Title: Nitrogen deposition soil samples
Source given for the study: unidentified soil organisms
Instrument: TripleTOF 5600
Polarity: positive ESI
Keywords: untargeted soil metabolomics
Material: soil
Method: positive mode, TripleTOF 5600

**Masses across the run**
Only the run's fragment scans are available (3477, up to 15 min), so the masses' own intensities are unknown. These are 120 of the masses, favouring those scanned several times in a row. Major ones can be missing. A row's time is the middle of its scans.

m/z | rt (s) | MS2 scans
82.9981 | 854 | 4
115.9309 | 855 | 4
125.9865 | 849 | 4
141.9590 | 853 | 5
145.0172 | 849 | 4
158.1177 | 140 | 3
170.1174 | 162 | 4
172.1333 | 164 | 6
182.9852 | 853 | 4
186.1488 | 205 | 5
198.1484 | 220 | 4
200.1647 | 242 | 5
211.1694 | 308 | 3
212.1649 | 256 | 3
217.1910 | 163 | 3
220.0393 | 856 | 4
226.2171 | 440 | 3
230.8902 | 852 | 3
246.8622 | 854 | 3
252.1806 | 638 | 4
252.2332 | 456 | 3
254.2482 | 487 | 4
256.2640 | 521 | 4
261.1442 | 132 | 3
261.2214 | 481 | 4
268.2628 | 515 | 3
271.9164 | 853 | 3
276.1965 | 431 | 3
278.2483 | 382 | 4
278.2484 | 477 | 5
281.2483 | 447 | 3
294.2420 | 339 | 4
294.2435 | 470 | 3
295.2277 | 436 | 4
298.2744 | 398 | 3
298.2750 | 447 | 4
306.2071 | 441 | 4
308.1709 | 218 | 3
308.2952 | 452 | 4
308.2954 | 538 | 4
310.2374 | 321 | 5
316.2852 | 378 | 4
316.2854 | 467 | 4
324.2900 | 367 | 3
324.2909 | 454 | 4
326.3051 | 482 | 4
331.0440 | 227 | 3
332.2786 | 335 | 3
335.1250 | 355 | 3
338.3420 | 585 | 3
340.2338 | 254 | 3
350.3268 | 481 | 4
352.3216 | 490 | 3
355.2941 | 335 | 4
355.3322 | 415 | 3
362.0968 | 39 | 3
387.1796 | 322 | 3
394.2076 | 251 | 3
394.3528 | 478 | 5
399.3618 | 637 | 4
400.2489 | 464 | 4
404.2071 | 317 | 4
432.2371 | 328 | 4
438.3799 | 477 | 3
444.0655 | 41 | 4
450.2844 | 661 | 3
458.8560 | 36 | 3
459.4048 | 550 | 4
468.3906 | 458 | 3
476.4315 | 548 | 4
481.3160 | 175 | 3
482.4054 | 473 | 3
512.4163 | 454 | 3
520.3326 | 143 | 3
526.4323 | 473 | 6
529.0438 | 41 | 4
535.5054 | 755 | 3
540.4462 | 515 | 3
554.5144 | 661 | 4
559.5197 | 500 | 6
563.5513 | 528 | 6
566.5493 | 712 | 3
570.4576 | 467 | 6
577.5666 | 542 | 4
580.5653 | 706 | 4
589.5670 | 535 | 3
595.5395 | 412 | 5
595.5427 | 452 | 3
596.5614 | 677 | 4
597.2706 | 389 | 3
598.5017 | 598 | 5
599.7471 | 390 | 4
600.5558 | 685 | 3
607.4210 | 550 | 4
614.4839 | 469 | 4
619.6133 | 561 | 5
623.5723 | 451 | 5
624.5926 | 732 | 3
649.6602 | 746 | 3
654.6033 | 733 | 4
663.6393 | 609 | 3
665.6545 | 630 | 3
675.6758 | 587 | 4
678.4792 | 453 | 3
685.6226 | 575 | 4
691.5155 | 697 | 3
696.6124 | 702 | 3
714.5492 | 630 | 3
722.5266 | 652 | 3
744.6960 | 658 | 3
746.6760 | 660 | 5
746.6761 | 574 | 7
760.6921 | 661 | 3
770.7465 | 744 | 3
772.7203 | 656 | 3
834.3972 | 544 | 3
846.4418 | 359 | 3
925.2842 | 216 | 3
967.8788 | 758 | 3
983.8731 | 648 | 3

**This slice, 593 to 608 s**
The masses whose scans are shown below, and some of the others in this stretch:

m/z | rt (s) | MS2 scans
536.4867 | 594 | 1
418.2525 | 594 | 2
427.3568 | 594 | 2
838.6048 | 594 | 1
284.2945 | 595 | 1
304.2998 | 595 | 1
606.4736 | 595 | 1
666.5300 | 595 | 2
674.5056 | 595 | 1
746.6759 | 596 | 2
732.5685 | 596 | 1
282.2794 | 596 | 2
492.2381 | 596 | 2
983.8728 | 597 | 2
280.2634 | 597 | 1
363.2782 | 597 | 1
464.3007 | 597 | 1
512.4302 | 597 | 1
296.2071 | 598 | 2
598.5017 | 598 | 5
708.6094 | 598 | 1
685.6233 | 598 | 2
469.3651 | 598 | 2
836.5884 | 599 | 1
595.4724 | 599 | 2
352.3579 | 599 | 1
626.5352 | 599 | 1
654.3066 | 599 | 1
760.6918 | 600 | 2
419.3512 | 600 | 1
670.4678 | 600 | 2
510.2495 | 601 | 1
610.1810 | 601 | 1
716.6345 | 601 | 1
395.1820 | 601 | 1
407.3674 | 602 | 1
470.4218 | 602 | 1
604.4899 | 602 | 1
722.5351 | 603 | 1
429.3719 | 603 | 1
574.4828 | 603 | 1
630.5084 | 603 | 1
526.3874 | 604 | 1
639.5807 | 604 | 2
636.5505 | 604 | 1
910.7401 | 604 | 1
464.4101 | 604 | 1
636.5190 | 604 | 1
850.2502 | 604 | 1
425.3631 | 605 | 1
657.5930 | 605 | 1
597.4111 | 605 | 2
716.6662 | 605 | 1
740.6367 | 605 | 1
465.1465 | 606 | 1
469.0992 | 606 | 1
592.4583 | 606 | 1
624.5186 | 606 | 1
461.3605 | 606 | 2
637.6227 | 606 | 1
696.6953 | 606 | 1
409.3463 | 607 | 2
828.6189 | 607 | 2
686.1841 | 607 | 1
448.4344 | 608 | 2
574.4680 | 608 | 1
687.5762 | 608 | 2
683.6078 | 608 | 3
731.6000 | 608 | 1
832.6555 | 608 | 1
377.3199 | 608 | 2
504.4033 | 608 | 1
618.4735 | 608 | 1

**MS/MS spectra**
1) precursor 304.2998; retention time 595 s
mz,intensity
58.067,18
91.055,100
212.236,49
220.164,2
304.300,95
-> [M]+ of C21H38N: Benzododecinium, CCCCCCCCCCCC[N+](C)(C)Cc1ccccc1, or an isomer much like it.
Chance of each structure for C21H38N [M]+:
0.48 Benzododecinium, CCCCCCCCCCCC[N+](C)(C)Cc1ccccc1
0.52 none of these
Peak assignments:
304.300: C21H38N+ (precursor)
212.236: C14H30N+
91.055: C7H7+

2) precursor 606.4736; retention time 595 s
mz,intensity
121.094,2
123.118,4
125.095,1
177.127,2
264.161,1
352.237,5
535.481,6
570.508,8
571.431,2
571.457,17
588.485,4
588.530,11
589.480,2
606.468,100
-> Ion formula probably C34H65NNaO6+. This ion alone may not settle the call.

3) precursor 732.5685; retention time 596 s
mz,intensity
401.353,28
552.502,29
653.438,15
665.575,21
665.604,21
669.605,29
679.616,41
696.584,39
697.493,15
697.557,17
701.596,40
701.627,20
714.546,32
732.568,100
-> Mass differences fit C6H12O6 to 552.502. No confident formula. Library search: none.

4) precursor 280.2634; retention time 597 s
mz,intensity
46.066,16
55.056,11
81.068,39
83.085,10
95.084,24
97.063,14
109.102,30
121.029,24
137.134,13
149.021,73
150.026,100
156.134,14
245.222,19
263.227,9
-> Ion formula probably C18H34NO+. This scan alone may not settle the call. Some main peaks are unassigned, so the spectrum may be mixed.

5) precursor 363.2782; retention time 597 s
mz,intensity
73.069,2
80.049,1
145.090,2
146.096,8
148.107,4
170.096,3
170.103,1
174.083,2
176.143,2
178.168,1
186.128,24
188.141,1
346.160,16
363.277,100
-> Tentatively Bis(2,6-diisopropylphenyl)carbodiimide, CC(C)c1cccc(C(C)C)c1N=C=Nc1c(C(C)C)cccc1C(C)C or a related isomer (C25H34N2, [M+H]+).
Chance of each structure for C25H34N2 [M+H]+:
0.34 Bis(2,6-diisopropylphenyl)carbodiimide, CC(C)c1cccc(C(C)C)c1N=C=Nc1c(C(C)C)cccc1C(C)C
0.04 N,N'-bis[2,3-di(propan-2-yl)phenyl]methanediimine, CC(C)c1cccc(N=C=Nc2cccc(C(C)C)c2C(C)C)c1C(C)C
0.04 CC(C)c1ccc(N=C=Nc2c(C(C)C)cccc2C(C)C)c(C(C)C)c1
0.58 none of these
Peak assignments:
363.277: C25H35N2+ (precursor)
186.128: C13H16N+
176.143: C12H18N+
170.096: C12H12N+
146.096: C10H12N+
80.049: C5H6N+

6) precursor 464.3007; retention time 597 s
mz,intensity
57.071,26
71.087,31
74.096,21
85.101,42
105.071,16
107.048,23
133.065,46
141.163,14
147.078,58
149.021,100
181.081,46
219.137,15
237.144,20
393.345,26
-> Fragments with one fitting formula: 141.163 C10H21+, 105.071 C8H9+, 85.101 C6H13+, 74.096 C4H12N+, 71.087 C5H11+, 57.071 C4H9+. No confident formula. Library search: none.

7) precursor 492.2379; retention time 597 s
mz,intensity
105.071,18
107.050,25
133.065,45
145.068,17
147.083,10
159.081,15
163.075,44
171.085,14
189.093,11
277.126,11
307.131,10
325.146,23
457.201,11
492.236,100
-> The ion is C29H34NO6+.
Peak assignments:
492.236: C29H34NO6+ (precursor)
457.201: C29H29O5+
307.131: C20H19O3+
163.075: C10H11O2+
159.081: C11H11O+
133.065: C9H9O+
107.050: C7H7O+
105.071: C8H9+

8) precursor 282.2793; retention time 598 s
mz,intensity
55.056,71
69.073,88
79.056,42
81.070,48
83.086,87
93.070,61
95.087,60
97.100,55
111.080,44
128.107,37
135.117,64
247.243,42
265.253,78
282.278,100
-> The ion is C18H36NO+. May be an in-source fragment.
Peak assignments:
282.278: C18H36NO+ (precursor)
265.253: C18H33O+
247.243: C18H31+
135.117: C10H15+
128.107: C7H14NO+
111.080: C7H11O+
97.100: C7H13+
95.087: C7H11+
93.070: C7H9+
83.086: C6H11+
81.070: C6H9+

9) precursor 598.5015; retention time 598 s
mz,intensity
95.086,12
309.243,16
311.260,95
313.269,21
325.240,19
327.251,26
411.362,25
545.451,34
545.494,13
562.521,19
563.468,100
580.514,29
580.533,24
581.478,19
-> The ion is C35H68NO6+. This scan alone may not settle the call.
Peak assignments:
581.478: C35H65O6+
563.468: C35H63O5+
327.251: C19H35O4+
311.260: C19H35O3+
309.243: C19H33O3+
95.086: C7H11+

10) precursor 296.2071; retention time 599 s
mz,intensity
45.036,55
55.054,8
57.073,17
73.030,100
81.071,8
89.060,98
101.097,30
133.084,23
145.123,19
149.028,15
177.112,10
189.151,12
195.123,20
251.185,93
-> Ion C13H30NO6+, likely [M+NH4]+ of C13H26O6; structure open.
Chance of each structure for C13H26O6 [M+NH4]+:
0.22 CCCCOCCOCCOCCOCCOC=O (in silico)
0.78 none of these
Peak assignments:
251.185: C12H27O5+
195.123: C8H19O5+
177.112: C8H17O4+
145.123: C8H17O2+
101.097: C6H13O+
89.060: C4H9O2+
81.071: C6H9+
73.030: C3H5O2+
55.054: C4H7+

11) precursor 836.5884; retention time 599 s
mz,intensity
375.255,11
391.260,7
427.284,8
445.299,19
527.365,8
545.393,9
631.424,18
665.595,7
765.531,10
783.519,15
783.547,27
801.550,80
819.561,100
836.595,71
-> Ion C47H82NO11+, likely [M+NH4]+ of C47H78O11; structure open. This scan alone may not settle the call.
Peak assignments:
836.595: C47H82NO11+ (precursor)
819.561: C47H79O11+
801.550: C47H77O10+
783.547: C47H75O9+
765.531: C47H73O8+
631.424: C37H59O8+
427.284: C27H39O4+
375.255: C23H35O4+

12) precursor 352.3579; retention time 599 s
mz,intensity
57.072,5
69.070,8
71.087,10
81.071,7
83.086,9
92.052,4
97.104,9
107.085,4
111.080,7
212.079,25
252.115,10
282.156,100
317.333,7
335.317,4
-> Fragments with one fitting formula: 83.086 C6H11+, 81.071 C6H9+, 71.087 C5H11+, 69.070 C5H9+. No confident formula. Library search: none.

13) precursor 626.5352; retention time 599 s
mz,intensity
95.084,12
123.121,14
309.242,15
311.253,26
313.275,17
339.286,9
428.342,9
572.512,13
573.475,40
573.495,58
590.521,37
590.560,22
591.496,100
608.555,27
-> Ion formula probably C37H72NO6+.

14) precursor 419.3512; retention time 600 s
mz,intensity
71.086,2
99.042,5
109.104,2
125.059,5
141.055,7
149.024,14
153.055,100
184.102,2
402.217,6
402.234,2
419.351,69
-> Ion C27H47O3+, likely [M+H]+ of C27H46O3; structure open.
Chance of each structure for C27H46O3 [M+H]+:
0.08 CCCCCCCCCCCCCCCCCCCCC1=CC(=O)C=C(OC)C1=O (in silico)
0.04 COc1c(O)cc(O)cc1CCC(C)CCCC(C)CCCC(C)CCC=C(C)C
0.88 none of these
Peak assignments:
419.351: C27H47O3+ (precursor)
153.055: C8H9O3+
141.055: C7H9O3+
125.059: C7H9O2+

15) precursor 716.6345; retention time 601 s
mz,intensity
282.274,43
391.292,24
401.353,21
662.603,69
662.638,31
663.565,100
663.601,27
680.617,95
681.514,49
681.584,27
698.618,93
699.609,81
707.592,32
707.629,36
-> Mass differences fit NH3 to 699.609, 2 H2O to 680.617, 3 H2O to 662.603. No confident formula. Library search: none.

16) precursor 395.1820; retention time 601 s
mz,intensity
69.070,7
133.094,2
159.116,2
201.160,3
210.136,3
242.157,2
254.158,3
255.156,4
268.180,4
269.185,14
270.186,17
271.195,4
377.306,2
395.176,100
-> Fragments with one fitting formula: 69.070 C5H9+. Tentative formulas, best first: C19H27N2O7+ 0.22. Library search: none.

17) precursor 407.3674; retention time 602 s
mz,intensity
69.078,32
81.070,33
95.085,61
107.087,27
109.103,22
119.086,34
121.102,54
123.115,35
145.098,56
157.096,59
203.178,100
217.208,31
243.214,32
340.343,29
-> Fragments with one fitting formula: 121.102 C9H13+, 119.086 C9H11+, 109.103 C8H13+, 107.087 C8H11+, 81.070 C6H9+. No confident formula. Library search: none.

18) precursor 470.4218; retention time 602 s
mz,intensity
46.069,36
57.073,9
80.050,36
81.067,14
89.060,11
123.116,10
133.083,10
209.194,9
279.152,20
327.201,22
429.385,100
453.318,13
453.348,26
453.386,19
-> Ion formula probably C28H56NO4+.

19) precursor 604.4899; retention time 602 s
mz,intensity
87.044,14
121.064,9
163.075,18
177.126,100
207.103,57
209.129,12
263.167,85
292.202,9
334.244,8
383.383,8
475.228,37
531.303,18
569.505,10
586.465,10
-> Ion formula probably C35H67NNaO5+. This ion alone may not settle the call.
Peak assignments:
207.103: C12H15O3+
121.064: C8H9O+
87.044: C4H7O2+

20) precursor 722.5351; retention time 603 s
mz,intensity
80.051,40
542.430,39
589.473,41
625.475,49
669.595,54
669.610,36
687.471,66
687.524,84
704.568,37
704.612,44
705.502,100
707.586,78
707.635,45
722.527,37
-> No confident formula. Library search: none.

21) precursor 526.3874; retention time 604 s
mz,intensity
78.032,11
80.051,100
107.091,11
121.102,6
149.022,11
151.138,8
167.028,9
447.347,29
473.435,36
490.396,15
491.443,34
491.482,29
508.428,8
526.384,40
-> Fragments with one fitting formula: 121.102 C9H13+, 80.051 C5H6N+. No confident formula. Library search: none.

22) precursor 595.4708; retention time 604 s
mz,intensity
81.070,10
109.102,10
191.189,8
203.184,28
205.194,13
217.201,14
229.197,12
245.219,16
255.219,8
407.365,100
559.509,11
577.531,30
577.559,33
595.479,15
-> Fragments with one fitting formula: 109.102 C8H13+, 81.070 C6H9+. No confident formula. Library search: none.

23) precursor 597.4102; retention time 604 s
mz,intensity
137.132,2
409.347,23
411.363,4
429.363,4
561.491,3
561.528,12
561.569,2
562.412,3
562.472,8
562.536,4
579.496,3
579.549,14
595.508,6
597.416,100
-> Ion formula probably C35H58NaO6+. This ion alone may not settle the call.

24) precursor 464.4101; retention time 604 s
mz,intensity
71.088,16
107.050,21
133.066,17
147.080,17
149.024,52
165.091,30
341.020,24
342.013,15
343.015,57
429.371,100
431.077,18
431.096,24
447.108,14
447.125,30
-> Ion formula probably C29H54NO3+.

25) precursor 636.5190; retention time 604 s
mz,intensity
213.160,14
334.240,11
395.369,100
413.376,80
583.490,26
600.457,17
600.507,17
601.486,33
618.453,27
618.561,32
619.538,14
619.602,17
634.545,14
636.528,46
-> Ion formula probably C38H70NO6+.

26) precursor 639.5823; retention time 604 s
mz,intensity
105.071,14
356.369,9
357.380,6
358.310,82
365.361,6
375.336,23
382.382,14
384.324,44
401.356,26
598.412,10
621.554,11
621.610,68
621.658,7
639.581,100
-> Fragments with one fitting formula: 105.071 C8H9+. No confident formula. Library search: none.

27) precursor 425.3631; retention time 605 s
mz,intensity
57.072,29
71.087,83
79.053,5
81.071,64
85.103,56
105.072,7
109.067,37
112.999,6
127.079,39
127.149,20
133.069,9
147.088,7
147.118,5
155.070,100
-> Ion C26H49O4+, likely [M+H]+ of C26H48O4; structure open. This scan alone may not settle the call.
Chance of each structure for C26H48O4 [M+H]+:
0.33 DINCH, CC(C)CCCCCCOC(=O)C1CCCCC1C(=O)OCCCCCCC(C)C
0.09 CC(C)CCCCCCCCCCCCCCCOC(=O)C1CCCCC1C(=O)O
0.58 none of these
Peak assignments:
155.070: C8H11O3+
147.118: C11H15+
127.149: C9H19+
81.071: C6H9+
79.053: C6H7+
71.087: C5H11+

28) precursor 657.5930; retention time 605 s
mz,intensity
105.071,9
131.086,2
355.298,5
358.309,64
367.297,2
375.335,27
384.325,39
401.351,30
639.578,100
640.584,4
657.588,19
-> Ion C42H77N2O3+, likely [M+H]+ of C42H76N2O3; structure open.
Peak assignments:
657.588: C42H77N2O3+ (precursor)
639.578: C42H75N2O2+
401.351: C26H45N2O+
384.325: C26H42NO+
375.335: C24H43N2O+
358.309: C24H40NO+
105.071: C8H9+

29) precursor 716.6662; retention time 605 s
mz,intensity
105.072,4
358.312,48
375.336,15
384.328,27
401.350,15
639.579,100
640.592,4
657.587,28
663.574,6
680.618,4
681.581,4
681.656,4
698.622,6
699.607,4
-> Tentative formulas, best first: C45H86N3O3+ 0.44. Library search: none.

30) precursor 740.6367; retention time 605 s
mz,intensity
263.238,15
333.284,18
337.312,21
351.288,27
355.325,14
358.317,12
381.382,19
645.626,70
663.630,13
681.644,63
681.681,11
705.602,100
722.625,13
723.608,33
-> Mass differences fit NH3 to 723.608, H2O to 722.625, H2O + NH3 to 705.602. No confident formula. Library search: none.

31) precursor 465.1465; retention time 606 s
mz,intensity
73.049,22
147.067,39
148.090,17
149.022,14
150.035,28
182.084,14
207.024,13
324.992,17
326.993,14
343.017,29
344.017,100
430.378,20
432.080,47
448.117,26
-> No confident formula. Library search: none.

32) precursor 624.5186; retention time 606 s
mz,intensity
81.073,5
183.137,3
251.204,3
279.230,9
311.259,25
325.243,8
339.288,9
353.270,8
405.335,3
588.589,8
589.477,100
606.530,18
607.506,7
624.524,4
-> The ion is C37H70NO6+. This scan alone may not settle the call.

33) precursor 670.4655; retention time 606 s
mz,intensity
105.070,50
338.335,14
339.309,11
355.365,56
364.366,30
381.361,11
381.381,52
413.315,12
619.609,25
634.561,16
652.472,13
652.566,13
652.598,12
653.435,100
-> Ion formula probably C40H64NO7+. This scan alone may not settle the call.

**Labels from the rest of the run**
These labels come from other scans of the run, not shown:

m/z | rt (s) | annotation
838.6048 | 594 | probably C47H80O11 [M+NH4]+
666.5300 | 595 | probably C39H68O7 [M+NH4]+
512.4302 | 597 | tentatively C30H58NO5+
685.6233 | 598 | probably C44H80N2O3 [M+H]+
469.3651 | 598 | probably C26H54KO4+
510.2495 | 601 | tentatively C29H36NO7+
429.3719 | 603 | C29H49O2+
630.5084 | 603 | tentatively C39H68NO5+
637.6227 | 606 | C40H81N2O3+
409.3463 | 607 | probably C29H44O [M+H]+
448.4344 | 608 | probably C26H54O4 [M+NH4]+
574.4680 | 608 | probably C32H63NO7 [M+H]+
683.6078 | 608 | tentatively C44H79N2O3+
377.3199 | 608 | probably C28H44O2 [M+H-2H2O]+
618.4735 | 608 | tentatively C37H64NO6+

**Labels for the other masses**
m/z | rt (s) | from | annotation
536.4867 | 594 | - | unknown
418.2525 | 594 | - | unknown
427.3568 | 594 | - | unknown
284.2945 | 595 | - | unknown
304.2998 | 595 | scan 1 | Benzododecinium or an isomer, C21H38N [M]+, usually a lab contaminant
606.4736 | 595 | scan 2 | tentatively C34H65NNaO6+
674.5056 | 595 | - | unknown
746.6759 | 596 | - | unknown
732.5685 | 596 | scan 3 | unknown
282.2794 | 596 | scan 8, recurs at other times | C18H36NO+ (perhaps background, or a peak's tail)
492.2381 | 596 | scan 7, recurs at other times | C29H34NO6+ (perhaps background, or a peak's tail)
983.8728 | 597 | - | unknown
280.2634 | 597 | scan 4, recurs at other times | tentatively C18H34NO+ (the spectrum may be mixed) (perhaps background, or a peak's tail)
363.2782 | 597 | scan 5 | tentatively Bis(2,6-diisopropylphenyl)carbodiimide or an isomer, C25H34N2 [M+H]+, usually a lab contaminant
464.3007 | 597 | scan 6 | unknown
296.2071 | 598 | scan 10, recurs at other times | probably C13H26O6 [M+NH4]+ (perhaps background, or a peak's tail)
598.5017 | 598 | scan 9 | probably C35H68NO6+
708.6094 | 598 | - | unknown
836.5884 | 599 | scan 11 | probably C47H78O11 [M+NH4]+
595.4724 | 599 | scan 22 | unknown
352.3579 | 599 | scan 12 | unknown
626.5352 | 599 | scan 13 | tentatively C37H72NO6+
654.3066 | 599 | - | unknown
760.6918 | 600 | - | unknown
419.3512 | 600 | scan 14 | probably C27H46O3 [M+H]+
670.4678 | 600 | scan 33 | tentatively C40H64NO7+
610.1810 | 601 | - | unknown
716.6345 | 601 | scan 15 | unknown
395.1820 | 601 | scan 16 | unknown
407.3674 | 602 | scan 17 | unknown
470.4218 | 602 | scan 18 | tentatively C28H56NO4+
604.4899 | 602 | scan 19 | tentatively C35H67NNaO5+
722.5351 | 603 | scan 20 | unknown
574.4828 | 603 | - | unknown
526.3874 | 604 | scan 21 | unknown
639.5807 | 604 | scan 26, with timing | probably [M+H-H2O]+ of the molecule that gives 657.5930 (C42H76N2O3)
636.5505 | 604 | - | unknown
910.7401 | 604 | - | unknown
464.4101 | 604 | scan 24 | tentatively C29H54NO3+
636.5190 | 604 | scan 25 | tentatively C38H70NO6+
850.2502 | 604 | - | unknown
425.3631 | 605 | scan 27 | probably C26H48O4 [M+H]+
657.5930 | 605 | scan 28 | probably C42H76N2O3 [M+H]+
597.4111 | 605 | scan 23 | tentatively C35H58NaO6+
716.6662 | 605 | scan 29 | unknown
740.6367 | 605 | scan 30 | unknown
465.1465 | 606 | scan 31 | unknown
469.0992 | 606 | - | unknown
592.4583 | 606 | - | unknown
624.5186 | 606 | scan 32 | probably C37H70NO6+
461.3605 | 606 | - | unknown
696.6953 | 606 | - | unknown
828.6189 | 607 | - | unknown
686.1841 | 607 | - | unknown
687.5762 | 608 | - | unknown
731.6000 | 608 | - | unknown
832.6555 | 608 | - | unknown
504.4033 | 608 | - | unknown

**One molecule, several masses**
- At 605 s, 2 masses probably come from one molecule, C42H76N2O3: 657.5930 [M+H]+ and 639.5807 [M+H-H2O]+.